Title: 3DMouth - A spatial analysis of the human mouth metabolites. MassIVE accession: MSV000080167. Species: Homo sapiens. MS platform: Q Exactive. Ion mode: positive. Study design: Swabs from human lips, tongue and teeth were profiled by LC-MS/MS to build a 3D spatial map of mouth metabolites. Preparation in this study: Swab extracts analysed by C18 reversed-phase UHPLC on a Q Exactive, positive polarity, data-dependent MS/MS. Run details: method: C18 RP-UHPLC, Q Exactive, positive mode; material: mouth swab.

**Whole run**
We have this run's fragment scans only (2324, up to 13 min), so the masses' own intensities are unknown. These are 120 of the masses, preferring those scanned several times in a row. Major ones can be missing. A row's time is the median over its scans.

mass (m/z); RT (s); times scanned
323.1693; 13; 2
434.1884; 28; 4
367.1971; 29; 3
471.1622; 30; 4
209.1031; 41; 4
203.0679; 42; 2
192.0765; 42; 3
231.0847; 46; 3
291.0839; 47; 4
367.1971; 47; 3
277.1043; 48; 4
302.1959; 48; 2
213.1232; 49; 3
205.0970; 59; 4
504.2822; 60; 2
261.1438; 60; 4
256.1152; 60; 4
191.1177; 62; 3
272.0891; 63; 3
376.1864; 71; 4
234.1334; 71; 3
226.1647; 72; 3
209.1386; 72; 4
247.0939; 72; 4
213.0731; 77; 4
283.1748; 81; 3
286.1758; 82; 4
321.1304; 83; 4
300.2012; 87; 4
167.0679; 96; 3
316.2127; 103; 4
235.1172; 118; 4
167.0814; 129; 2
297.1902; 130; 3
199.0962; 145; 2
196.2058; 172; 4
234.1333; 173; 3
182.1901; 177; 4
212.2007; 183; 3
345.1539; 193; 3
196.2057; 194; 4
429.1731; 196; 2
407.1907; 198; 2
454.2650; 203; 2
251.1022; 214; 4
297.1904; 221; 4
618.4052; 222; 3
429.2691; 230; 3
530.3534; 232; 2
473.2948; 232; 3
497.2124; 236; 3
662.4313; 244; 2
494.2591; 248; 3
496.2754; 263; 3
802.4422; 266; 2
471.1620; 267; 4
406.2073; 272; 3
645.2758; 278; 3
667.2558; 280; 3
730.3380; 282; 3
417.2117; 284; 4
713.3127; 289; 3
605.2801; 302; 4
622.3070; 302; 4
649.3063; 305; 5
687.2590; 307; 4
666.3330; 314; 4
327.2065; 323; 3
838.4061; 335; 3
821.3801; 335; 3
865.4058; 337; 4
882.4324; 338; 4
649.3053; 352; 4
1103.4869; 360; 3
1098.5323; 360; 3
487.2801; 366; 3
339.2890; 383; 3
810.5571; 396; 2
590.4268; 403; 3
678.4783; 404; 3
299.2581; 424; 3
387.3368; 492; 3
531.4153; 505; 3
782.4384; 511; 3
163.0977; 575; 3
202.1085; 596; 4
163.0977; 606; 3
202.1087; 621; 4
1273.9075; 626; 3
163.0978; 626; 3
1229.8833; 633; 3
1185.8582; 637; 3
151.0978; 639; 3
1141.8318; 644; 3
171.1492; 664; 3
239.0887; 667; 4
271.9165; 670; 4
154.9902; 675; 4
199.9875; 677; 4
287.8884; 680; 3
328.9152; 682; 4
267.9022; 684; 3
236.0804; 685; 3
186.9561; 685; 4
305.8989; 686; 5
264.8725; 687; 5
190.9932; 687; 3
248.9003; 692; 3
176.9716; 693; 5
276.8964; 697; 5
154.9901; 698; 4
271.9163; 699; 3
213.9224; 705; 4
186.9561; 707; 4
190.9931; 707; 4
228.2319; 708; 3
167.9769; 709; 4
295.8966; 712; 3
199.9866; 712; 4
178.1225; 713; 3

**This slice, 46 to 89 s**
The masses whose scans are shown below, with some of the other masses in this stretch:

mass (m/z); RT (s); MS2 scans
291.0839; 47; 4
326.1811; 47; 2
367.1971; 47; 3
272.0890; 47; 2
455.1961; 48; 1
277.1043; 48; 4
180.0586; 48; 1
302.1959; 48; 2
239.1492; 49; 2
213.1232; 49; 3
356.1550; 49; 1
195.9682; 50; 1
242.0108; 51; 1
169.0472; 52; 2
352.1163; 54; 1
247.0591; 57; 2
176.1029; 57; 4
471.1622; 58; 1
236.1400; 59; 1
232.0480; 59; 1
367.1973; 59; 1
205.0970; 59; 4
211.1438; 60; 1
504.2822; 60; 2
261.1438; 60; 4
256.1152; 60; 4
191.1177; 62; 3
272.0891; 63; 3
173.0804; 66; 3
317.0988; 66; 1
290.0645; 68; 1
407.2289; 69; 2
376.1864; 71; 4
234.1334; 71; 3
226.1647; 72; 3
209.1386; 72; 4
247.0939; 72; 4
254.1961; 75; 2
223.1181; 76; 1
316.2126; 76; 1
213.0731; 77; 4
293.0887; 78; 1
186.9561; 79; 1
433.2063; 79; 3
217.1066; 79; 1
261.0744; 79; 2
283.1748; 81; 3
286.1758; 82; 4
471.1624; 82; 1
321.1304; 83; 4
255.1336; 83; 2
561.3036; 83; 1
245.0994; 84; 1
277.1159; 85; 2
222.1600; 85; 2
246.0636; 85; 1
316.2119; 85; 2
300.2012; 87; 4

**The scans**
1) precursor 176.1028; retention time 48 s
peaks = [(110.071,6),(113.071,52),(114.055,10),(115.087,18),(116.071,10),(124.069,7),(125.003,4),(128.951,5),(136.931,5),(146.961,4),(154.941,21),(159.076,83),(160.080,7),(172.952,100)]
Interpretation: Ion formula C6H14N3O3+; adduct and structure open. (p = 1.00).
Peak assignments:
  110.071 = C5H8N3+
  113.071 = C5H9N2O+ (CH5NO2 lost)
  114.055 = C5H8NO2+ (CH6N2O lost)
  115.087 = C5H11N2O+ (CH3NO2 lost)
  116.071 = C5H10NO2+ (CH4N2O lost)
  159.076 = C6H11N2O3+ (NH3 lost)

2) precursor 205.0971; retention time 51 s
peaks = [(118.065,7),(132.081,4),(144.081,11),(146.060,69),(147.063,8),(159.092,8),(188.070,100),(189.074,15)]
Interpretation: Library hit: Tryptophan; C11H12N2O2; [M+H]+; NC(Cc1c[nH]c2ccccc12)C(=O)O. Could also be O=C(O)CNCc1c[nH]c2ccccc12.
Peak assignments:
  118.065 = C8H8N+ (C3H5NO2 lost)
  132.081 = C9H10N+ (C2H3NO2 lost)
  144.081 = C10H10N+ (CH3NO2 lost)
  146.060 = C9H8NO+ (C2H5NO lost)
  159.092 = C10H11N2+ (CH2O2 lost)
  188.070 = C11H10NO2+ (NH3 lost)

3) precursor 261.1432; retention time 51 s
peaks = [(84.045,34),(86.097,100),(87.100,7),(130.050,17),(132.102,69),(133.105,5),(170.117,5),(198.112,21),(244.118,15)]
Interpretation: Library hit: gamma-Glutamylleucine; C11H20N2O5; [M+H]+; CC(C)CC(NC(=O)CCC(N)C(=O)O)C(=O)O. Regioisomers cannot be ruled out by MS2.
Peak assignments:
  84.045 = C4H6NO+ (C7H15NO4 lost)
  86.097 = C5H12N+ (C6H9NO5 lost)
  130.050 = C5H8NO3+ (C6H13NO2 lost)
  132.102 = C6H14NO2+ (C5H7NO3 lost)
  170.117 = C9H16NO2+ (C2H5NO3 lost)
  198.112 = C10H16NO3+ (CH5NO2 lost)
  244.118 = C11H18NO5+ (NH3 lost)

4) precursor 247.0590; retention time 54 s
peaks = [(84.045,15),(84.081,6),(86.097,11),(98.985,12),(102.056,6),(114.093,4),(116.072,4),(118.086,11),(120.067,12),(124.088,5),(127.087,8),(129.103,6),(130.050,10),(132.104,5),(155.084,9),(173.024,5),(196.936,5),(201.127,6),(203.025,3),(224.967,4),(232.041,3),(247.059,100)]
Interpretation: Best ion formula, uncertain: C9H12KN4O2+. This ion alone may not settle the call.

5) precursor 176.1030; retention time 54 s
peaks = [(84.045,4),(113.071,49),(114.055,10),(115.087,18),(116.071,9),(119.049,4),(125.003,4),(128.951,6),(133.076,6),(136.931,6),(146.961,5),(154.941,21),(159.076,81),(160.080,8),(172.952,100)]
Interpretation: Ion formula C6H14N3O3+; adduct and structure open. (p = 1.00).
Peak assignments:
  84.045 = C4H6NO+ (C2H8N2O2 lost)
  113.071 = C5H9N2O+ (CH5NO2 lost)
  114.055 = C5H8NO2+ (CH6N2O lost)
  115.087 = C5H11N2O+ (CH3NO2 lost)
  116.071 = C5H10NO2+ (CH4N2O lost)
  159.076 = C6H11N2O3+ (NH3 lost)

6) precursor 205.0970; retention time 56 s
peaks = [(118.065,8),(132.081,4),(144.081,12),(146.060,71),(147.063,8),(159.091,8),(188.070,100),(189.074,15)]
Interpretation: Neutral formula C11H12N2O2 ([M+H]+); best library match Tryptophan, SMILES NC(Cc1c[nH]c2ccccc12)C(=O)O. Could also be O=C(O)CNCc1c[nH]c2ccccc12.
Peak assignments:
  118.065 = C8H8N+ (C3H5NO2 lost)
  132.081 = C9H10N+ (C2H3NO2 lost)
  144.081 = C10H10N+ (CH3NO2 lost)
  146.060 = C9H8NO+ (C2H5NO lost)
  159.091 = C10H11N2+ (CH2O2 lost)
  188.070 = C11H10NO2+ (NH3 lost)

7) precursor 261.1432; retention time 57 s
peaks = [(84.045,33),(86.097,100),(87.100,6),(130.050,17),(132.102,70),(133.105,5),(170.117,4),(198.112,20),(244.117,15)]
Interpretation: gamma-Glutamylleucine, C11H20N2O5, [M+H]+, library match (level 2). SMILES O=C(O)C(N)CCC(=O)NC(CC(C)C)C(=O)O Stereochemistry is not determined.
Peak assignments:
  84.045 = C4H6NO+ (C7H15NO4 lost)
  86.097 = C5H12N+ (C6H9NO5 lost)
  130.050 = C5H8NO3+ (C6H13NO2 lost)
  132.102 = C6H14NO2+ (C5H7NO3 lost)
  170.117 = C9H16NO2+ (C2H5NO3 lost)
  198.112 = C10H16NO3+ (CH5NO2 lost)
  244.117 = C11H18NO5+ (NH3 lost)

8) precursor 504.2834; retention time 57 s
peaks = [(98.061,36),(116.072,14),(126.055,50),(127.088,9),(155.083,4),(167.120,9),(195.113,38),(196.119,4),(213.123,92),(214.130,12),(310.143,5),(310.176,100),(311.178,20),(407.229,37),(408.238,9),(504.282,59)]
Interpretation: Likely O=C(O)C1CCCN1C(=O)C1CCCN1C(=O)C1CCCN1C(=O)C1CCCN1C(=O)C1CCCN1 or a close isomer (C25H37N5O6, [M+H]+). (p = 0.76).
Peak assignments:
  98.061 = C5H8NO+
  126.055 = C6H8NO2+
  195.113 = C10H15N2O2+
  213.123 = C10H17N2O3+
  214.130 = C8H16N5O2+
  310.176 = C15H24N3O4+ (C10H14N2O2 lost)
  407.229 = C20H31N4O5+ (C5H7NO lost)
  504.282 = C25H38N5O6+ precursor

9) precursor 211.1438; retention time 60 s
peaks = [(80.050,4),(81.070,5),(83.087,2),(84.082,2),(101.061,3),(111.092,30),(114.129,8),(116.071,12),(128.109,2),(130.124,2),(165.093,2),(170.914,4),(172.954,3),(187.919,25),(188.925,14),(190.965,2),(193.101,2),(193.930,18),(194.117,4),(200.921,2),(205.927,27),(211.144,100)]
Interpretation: Best ion formula, uncertain: C11H19N2O2+.

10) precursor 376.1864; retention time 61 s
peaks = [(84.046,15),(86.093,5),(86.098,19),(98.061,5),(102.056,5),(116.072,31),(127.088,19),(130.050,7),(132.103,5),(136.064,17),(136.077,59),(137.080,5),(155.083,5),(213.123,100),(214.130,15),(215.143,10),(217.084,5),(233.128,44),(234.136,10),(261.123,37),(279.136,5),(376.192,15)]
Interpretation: Tentatively Tyr-Pro-Pro, NC(Cc1ccc(O)cc1)C(=O)N1CCCC1C(=O)N1CCCC1C(=O)O or a related isomer (C19H25N3O5, [M+H]+). (p = 0.63). Class: Polypeptides.
Peak assignments:
  130.050 = C5H8NO3+
  132.103 = C6H14NO2+
  136.064 = C7H8N2O+•
  213.123 = C10H17N2O3+ (C9H9NO2 lost)
  215.143 = C15H19O+ (C4H7N3O4 lost)
  233.128 = C13H17N2O2+ (C6H9NO3 lost)
  234.136 = C13H18N2O2+•
  261.123 = C14H17N2O3+ (C5H9NO2 lost)
  376.192 = C19H26N3O5+ precursor

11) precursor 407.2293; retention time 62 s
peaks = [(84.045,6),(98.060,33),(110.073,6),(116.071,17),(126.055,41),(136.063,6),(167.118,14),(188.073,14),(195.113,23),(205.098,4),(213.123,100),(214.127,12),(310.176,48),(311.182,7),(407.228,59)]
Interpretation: Likely formula C20H30N4O5 ([M+H]+, ion C20H31N4O5+). (p = 0.98).
Ranked candidates for C20H30N4O5 [M+H]+:
  O=C(O)C1CCCN1C(=O)C1CCCN1C(=O)C1CCCN1C(=O)C1CCCN1 (in silico): 0.22
  O=C(OC(=O)C1CCCN1C(=O)C1CCCN1)C1CCCN1C(=O)C1CCCN1: 0.04
  something else: 0.74
Peak assignments:
  84.045 = C4H6NO+
  98.060 = C5H8NO+
  116.071 = C5H10NO2+
  126.055 = C6H8NO2+
  167.118 = C9H15N2O+
  195.113 = C10H15N2O2+
  205.098 = C11H13N2O2+
  213.123 = C10H17N2O3+ (C10H14N2O2 lost)
  310.176 = C15H24N3O4+ (C5H7NO lost)
  407.228 = C20H31N4O5+ precursor

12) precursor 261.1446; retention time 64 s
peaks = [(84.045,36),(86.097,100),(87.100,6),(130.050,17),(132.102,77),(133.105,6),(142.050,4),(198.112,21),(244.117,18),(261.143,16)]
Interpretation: Putatively gamma-Glutamylleucine (C11H20N2O5, [M+H]+): CC(C)CC(NC(=O)CCC(N)C(=O)O)C(=O)O No standard was run, so an isomer is possible.
Peak assignments:
  84.045 = C4H6NO+ (C7H15NO4 lost)
  86.097 = C5H12N+ (C6H9NO5 lost)
  130.050 = C5H8NO3+ (C6H13NO2 lost)
  132.102 = C6H14NO2+ (C5H7NO3 lost)
  142.050 = C6H8NO3+ (C5H13NO2 lost)
  198.112 = C10H16NO3+ (CH5NO2 lost)
  244.117 = C11H18NO5+ (NH3 lost)
  261.143 = C11H21N2O5+ precursor

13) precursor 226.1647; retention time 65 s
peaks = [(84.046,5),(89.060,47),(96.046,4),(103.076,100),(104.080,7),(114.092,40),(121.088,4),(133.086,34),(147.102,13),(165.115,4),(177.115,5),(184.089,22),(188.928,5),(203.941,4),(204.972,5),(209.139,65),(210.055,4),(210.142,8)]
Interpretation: Ion formula C9H24NO5+; adduct and structure open. (p = 1.00). Class: Organooxygen compounds.
Peak assignments:
  89.060 = C4H9O2+
  103.076 = C5H11O2+
  133.086 = C6H13O3+
  147.102 = C7H15O3+
  209.139 = C9H21O5+ (NH3 lost)

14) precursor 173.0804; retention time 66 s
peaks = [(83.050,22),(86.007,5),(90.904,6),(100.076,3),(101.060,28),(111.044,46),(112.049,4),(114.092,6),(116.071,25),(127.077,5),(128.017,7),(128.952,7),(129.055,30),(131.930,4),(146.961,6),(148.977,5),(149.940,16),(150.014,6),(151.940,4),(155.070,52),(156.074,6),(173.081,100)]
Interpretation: Ion formula C8H13O4+; adduct and structure open. Possibly formed in the source. (p = 0.99).
Peak assignments:
  83.050 = C5H7O+ (C3H6O3 lost)
  101.060 = C5H9O2+ (C3H4O2 lost)
  111.044 = C6H7O2+ (C2H6O2 lost)
  129.055 = C6H9O3+ (C2H4O lost)
  173.081 = C8H13O4+ precursor

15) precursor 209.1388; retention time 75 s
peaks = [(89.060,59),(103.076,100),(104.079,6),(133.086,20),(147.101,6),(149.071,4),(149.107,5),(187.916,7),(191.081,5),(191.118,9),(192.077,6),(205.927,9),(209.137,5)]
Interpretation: [M+H]+ of C9H20O5, probably COCCOCCOCCOCCO. (p = 0.74).
Ranked candidates for C9H20O5 [M+H]+:
  COCCOCCOCCOCCO: 0.74
  something else: 0.26
Peak assignments:
  89.060 = C4H9O2+ (C5H12O3 lost)
  103.076 = C5H11O2+ from *CCOCCOC
  133.086 = C6H13O3+ (C3H8O2 lost)
  147.101 = C7H15O3+ from *CCOCCOCCOC
  209.137 = C9H21O5+ precursor

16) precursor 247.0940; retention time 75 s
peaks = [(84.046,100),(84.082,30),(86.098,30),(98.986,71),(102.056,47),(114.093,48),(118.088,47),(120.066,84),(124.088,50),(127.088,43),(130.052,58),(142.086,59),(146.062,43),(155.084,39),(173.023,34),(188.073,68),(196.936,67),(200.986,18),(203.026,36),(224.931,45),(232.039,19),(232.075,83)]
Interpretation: Appears at about the same time as scan 15, and together they fit one molecule, C9H20O5, as [M+H]+ there and [M+K]+ here. Without that clue: By mass alone: 142.086 C7H12NO2+, 120.066 C4H10NO3+.

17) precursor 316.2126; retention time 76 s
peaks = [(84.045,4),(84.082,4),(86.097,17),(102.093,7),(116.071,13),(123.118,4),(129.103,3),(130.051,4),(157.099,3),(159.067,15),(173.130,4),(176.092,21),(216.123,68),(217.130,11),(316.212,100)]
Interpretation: Likely formula C16H29NO5 ([M+H]+, ion C16H30NO5+). This scan alone may not settle the call. (p = 0.85).
Ranked candidates for C16H29NO5 [M+H]+:
  COC(=O)CCC(=O)OCCN1C(C)(C)CC(O)CC1(C)C: 0.19
  something else: 0.81
Peak assignments:
  84.045 = C4H6NO+
  84.082 = C5H10N+
  86.097 = C5H12N+
  116.071 = C5H10NO2+
  123.118 = C9H15+ (C7H15NO5 lost)
  130.051 = C5H8NO3+ (C11H22O2 lost)
  159.067 = C10H9NO+•
  176.092 = C7H14NO4+ (C9H16O lost)
  216.123 = C10H18NO4+ (C6H12O lost)
  316.212 = C16H30NO5+ precursor

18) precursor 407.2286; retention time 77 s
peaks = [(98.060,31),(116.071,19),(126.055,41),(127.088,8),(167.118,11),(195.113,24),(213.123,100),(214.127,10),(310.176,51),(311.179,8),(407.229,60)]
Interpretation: Likely formula C20H30N4O5 ([M+H]+, ion C20H31N4O5+). (p = 0.98).
Ranked candidates for C20H30N4O5 [M+H]+:
  O=C(O)C1CCCN1C(=O)C1CCCN1C(=O)C1CCCN1C(=O)C1CCCN1 (in silico): 0.22
  O=C(OC(=O)C1CCCN1C(=O)C1CCCN1)C1CCCN1C(=O)C1CCCN1: 0.04
  something else: 0.74
Peak assignments:
  98.060 = C5H8NO+
  116.071 = C5H10NO2+
  126.055 = C6H8NO2+
  167.118 = C9H15N2O+
  195.113 = C10H15N2O2+
  213.123 = C10H17N2O3+ (C10H14N2O2 lost)
  310.176 = C15H24N3O4+ (C5H7NO lost)
  407.229 = C20H31N4O5+ precursor

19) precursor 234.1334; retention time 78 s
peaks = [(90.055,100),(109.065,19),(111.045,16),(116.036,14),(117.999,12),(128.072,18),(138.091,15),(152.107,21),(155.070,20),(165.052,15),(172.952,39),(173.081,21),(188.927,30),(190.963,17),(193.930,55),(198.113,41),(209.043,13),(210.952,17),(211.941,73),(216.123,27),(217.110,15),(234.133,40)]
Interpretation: Best ion formula, uncertain: C10H20NO5+.

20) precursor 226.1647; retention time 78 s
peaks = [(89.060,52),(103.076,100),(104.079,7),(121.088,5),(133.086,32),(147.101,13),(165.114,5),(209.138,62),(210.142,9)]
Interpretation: Elutes with scan 15, and the two masses fit one molecule, C9H20O5, as [M+H]+ there and [M+NH4]+ here. [M+NH4]+ of C9H20O5, probably COCCOCCOCCOCCO. (p = 0.81).
Ranked candidates for C9H20O5 [M+NH4]+:
  COCCOCCOCCOCCO: 0.81
  something else: 0.19
Peak assignments:
  89.060 = C4H9O2+
  103.076 = C5H11O2+ from *CCOCCOC
  133.086 = C6H13O3+
  147.101 = C7H15O3+ from *CCOCCOCCOC
  209.138 = C9H21O5+ (NH3 lost)

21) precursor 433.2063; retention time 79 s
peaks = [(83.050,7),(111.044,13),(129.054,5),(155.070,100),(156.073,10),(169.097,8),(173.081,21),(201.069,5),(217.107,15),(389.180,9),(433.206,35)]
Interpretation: Tentatively 1,4,7,14,17,20-hexaoxacyclohexacosane-8,13,21,26-tetrone, O=C1CCCCC(=O)OCCOCCOC(=O)CCCCC(=O)OCCOCCO1 (C20H32O10, [M+H]+). (p = 0.66).
Ranked candidates for C20H32O10 [M+H]+:
  1,4,7,14,17,20-hexaoxacyclohexacosane-8,13,21,26-tetrone, O=C1CCCCC(=O)OCCOCCOC(=O)CCCCC(=O)OCCOCCO1: 0.66
  something else: 0.34
Peak assignments:
  83.050 = C5H7O+
  111.044 = C6H7O2+
  129.054 = C6H9O3+
  173.081 = C8H13O4+
  217.107 = C10H17O5+
  389.180 = C18H29O9+ (C2H4O lost)
  433.206 = C20H33O10+ precursor

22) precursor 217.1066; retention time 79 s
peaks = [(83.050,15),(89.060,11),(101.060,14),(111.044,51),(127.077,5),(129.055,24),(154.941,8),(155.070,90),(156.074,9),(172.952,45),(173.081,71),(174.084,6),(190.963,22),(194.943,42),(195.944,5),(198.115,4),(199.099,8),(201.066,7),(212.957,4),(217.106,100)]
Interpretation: Formula candidates: C10H17O5+, score 0.91. Top candidate: [M+H]+ of C10H16O5. If C10H17O5+: fragments: 173.081 C8H13O4+, 129.055 C6H9O3+, 111.044 C6H7O2+, 101.060 C5H9O2+, 89.060 C4H9O2+, 83.050 C5H7O+.

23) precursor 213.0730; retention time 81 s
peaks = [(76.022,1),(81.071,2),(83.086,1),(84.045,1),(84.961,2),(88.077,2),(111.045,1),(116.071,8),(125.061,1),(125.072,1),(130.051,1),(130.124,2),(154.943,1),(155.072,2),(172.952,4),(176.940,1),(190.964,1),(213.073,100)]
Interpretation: Best ion formula, uncertain: C8H14NaO5+. This scan alone may not settle the call.

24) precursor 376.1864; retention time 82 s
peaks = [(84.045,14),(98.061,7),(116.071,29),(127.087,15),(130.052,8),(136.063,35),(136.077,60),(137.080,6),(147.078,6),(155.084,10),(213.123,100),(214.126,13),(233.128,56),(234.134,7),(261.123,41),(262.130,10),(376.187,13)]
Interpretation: Tentatively Tyr-Pro-Pro, NC(Cc1ccc(O)cc1)C(=O)N1CCCC1C(=O)N1CCCC1C(=O)O or a related isomer (C19H25N3O5, [M+H]+). (p = 0.64).
Peak assignments:
  84.045 = C4H6NO+
  116.071 = C5H10NO2+
  127.087 = C6H11N2O+
  136.063 = C7H8N2O+•
  213.123 = C10H17N2O3+ (C9H9NO2 lost)
  233.128 = C13H17N2O2+ (C6H9NO3 lost)
  261.123 = C14H17N2O3+ (C5H9NO2 lost)
  376.187 = C19H26N3O5+ precursor

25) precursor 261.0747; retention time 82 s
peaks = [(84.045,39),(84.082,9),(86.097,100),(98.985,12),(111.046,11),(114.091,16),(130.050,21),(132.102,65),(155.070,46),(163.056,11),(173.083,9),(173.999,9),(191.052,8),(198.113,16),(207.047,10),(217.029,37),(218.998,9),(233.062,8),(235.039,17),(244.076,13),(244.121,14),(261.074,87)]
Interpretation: By mass alone: 132.102 C6H14NO2+, 130.050 C5H8NO3+, 114.091 C6H12NO+, 86.097 C5H12N+, 84.045 C4H6NO+. Often a marker: 86.097 (leucine or isoleucine immonium), 84.045 (glutamate or glutamine fragment); isomers are possible.

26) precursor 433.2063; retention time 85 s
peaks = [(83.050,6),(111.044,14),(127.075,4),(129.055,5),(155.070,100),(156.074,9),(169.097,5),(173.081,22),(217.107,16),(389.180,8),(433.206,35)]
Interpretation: Tentatively 1,4,7,14,17,20-hexaoxacyclohexacosane-8,13,21,26-tetrone, O=C1CCCCC(=O)OCCOCCOC(=O)CCCCC(=O)OCCOCCO1 (C20H32O10, [M+H]+). (p = 0.67).
Ranked candidates for C20H32O10 [M+H]+:
  1,4,7,14,17,20-hexaoxacyclohexacosane-8,13,21,26-tetrone, O=C1CCCCC(=O)OCCOCCOC(=O)CCCCC(=O)OCCOCCO1: 0.67
  something else: 0.33
Peak assignments:
  83.050 = C5H7O+
  111.044 = C6H7O2+
  127.075 = C7H11O2+
  129.055 = C6H9O3+
  173.081 = C8H13O4+
  217.107 = C10H17O5+
  389.180 = C18H29O9+ (C2H4O lost)
  433.206 = C20H33O10+ precursor

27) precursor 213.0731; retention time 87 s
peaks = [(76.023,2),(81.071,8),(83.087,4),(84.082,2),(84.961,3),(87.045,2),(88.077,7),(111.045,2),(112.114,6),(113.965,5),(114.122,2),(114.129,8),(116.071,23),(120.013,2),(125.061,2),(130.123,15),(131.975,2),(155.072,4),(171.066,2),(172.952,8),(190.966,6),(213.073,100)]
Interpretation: Best ion formula, uncertain: C8H14NaO5+. This scan alone may not settle the call.

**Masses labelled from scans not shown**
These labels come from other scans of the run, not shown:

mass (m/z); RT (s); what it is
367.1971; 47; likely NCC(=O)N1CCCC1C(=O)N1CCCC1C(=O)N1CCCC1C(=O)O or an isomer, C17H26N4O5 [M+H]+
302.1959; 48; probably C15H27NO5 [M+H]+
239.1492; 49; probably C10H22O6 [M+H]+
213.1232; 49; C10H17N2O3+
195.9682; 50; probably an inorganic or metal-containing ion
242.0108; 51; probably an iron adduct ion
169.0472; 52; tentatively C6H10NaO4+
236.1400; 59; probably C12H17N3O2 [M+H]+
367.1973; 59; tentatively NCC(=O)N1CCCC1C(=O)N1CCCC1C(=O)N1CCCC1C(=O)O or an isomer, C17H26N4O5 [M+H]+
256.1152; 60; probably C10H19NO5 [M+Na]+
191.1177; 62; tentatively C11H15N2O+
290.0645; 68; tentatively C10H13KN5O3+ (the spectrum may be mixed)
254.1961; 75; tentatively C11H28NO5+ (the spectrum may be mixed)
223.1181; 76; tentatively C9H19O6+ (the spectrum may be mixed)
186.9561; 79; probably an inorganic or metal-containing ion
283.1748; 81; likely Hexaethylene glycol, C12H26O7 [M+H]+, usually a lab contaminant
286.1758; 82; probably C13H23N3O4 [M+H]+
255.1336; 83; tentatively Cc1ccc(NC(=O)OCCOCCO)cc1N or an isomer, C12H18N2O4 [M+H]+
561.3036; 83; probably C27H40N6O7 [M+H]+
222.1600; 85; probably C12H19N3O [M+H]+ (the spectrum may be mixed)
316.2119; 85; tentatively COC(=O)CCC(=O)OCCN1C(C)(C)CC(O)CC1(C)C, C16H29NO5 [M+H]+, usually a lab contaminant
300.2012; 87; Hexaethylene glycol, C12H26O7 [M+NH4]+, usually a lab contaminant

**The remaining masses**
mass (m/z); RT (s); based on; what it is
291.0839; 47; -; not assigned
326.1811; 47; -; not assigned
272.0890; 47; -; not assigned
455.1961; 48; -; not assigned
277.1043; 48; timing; probably [M+K]+ of the molecule that gives 239.1492 (C10H22O6)
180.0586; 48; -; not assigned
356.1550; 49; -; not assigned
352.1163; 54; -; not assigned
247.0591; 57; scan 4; tentatively C9H12KN4O2+
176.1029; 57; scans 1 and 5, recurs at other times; C6H14N3O3+ (perhaps background, or a peak's tail)
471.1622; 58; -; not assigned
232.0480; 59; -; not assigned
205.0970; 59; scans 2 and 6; putatively Tryptophan or an isomer, C11H12N2O2 [M+H]+
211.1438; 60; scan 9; tentatively C11H19N2O2+
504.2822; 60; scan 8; likely O=C(O)C1CCCN1C(=O)C1CCCN1C(=O)C1CCCN1C(=O)C1CCCN1C(=O)C1CCCN1 or an isomer, C25H37N5O6 [M+H]+
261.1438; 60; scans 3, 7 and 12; putatively gamma-Glutamylleucine or an isomer, C11H20N2O5 [M+H]+
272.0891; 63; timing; probably [M+K]+ of the molecule that gives 256.1152 (C10H19NO5)
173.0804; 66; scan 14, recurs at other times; C8H13O4+ (perhaps background, or a peak's tail)
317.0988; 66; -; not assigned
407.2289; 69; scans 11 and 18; probably C20H30N4O5 [M+H]+
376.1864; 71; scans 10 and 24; tentatively Tyr-Pro-Pro or an isomer, C19H25N3O5 [M+H]+
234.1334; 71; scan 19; tentatively C10H20NO5+
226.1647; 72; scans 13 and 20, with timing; probably [M+NH4]+ of the molecule that gives 209.1386 (likely COCCOCCOCCOCCO), usually a lab contaminant
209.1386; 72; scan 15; likely COCCOCCOCCOCCO, C9H20O5 [M+H]+, usually a lab contaminant
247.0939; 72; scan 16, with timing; probably [M+K]+ of the molecule that gives 209.1386 (likely COCCOCCOCCOCCO), usually a lab contaminant
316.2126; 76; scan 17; probably C16H29NO5 [M+H]+
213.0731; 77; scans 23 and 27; tentatively C8H14NaO5+
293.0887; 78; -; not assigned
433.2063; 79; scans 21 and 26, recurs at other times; tentatively 1,4,7,14,17,20-hexaoxacyclohexacosane-8,13,21,26-tetrone, C20H32O10 [M+H]+, usually a lab contaminant (perhaps background, or a peak's tail)
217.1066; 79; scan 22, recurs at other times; not assigned (perhaps background, or a peak's tail)
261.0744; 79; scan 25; not assigned
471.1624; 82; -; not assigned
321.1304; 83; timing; probably [M+K]+ of the molecule that gives 283.1748 (likely Hexaethylene glycol), usually a lab contaminant
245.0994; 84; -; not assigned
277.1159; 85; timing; probably [M+Na]+ of the molecule that gives 255.1336 (tentatively Cc1ccc(NC(=O)OCCOCCO)cc1N or an isomer)
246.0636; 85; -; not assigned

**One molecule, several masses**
- At 49 s, 2 masses probably come from one molecule, C10H22O6: 239.1492 [M+H]+ and 277.1043 [M+K]+.
- At 60 s, 2 masses probably come from one molecule, C10H19NO5: 256.1152 [M+Na]+ and 272.0891 [M+K]+.
- At 72 s, 3 masses probably come from one molecule, likely COCCOCCOCCOCCO (C9H20O5), usually a lab contaminant: 209.1386 [M+H]+, 226.1647 [M+NH4]+ and 247.0939 [M+K]+.
- At 81 s, 2 masses probably come from one molecule, likely Hexaethylene glycol (C12H26O7), usually a lab contaminant: 283.1748 [M+H]+ and 321.1304 [M+K]+.
- At 83 s, 2 masses probably come from one molecule, tentatively Cc1ccc(NC(=O)OCCOCCO)cc1N or an isomer (C12H18N2O4): 255.1336 [M+H]+ and 277.1159 [M+Na]+.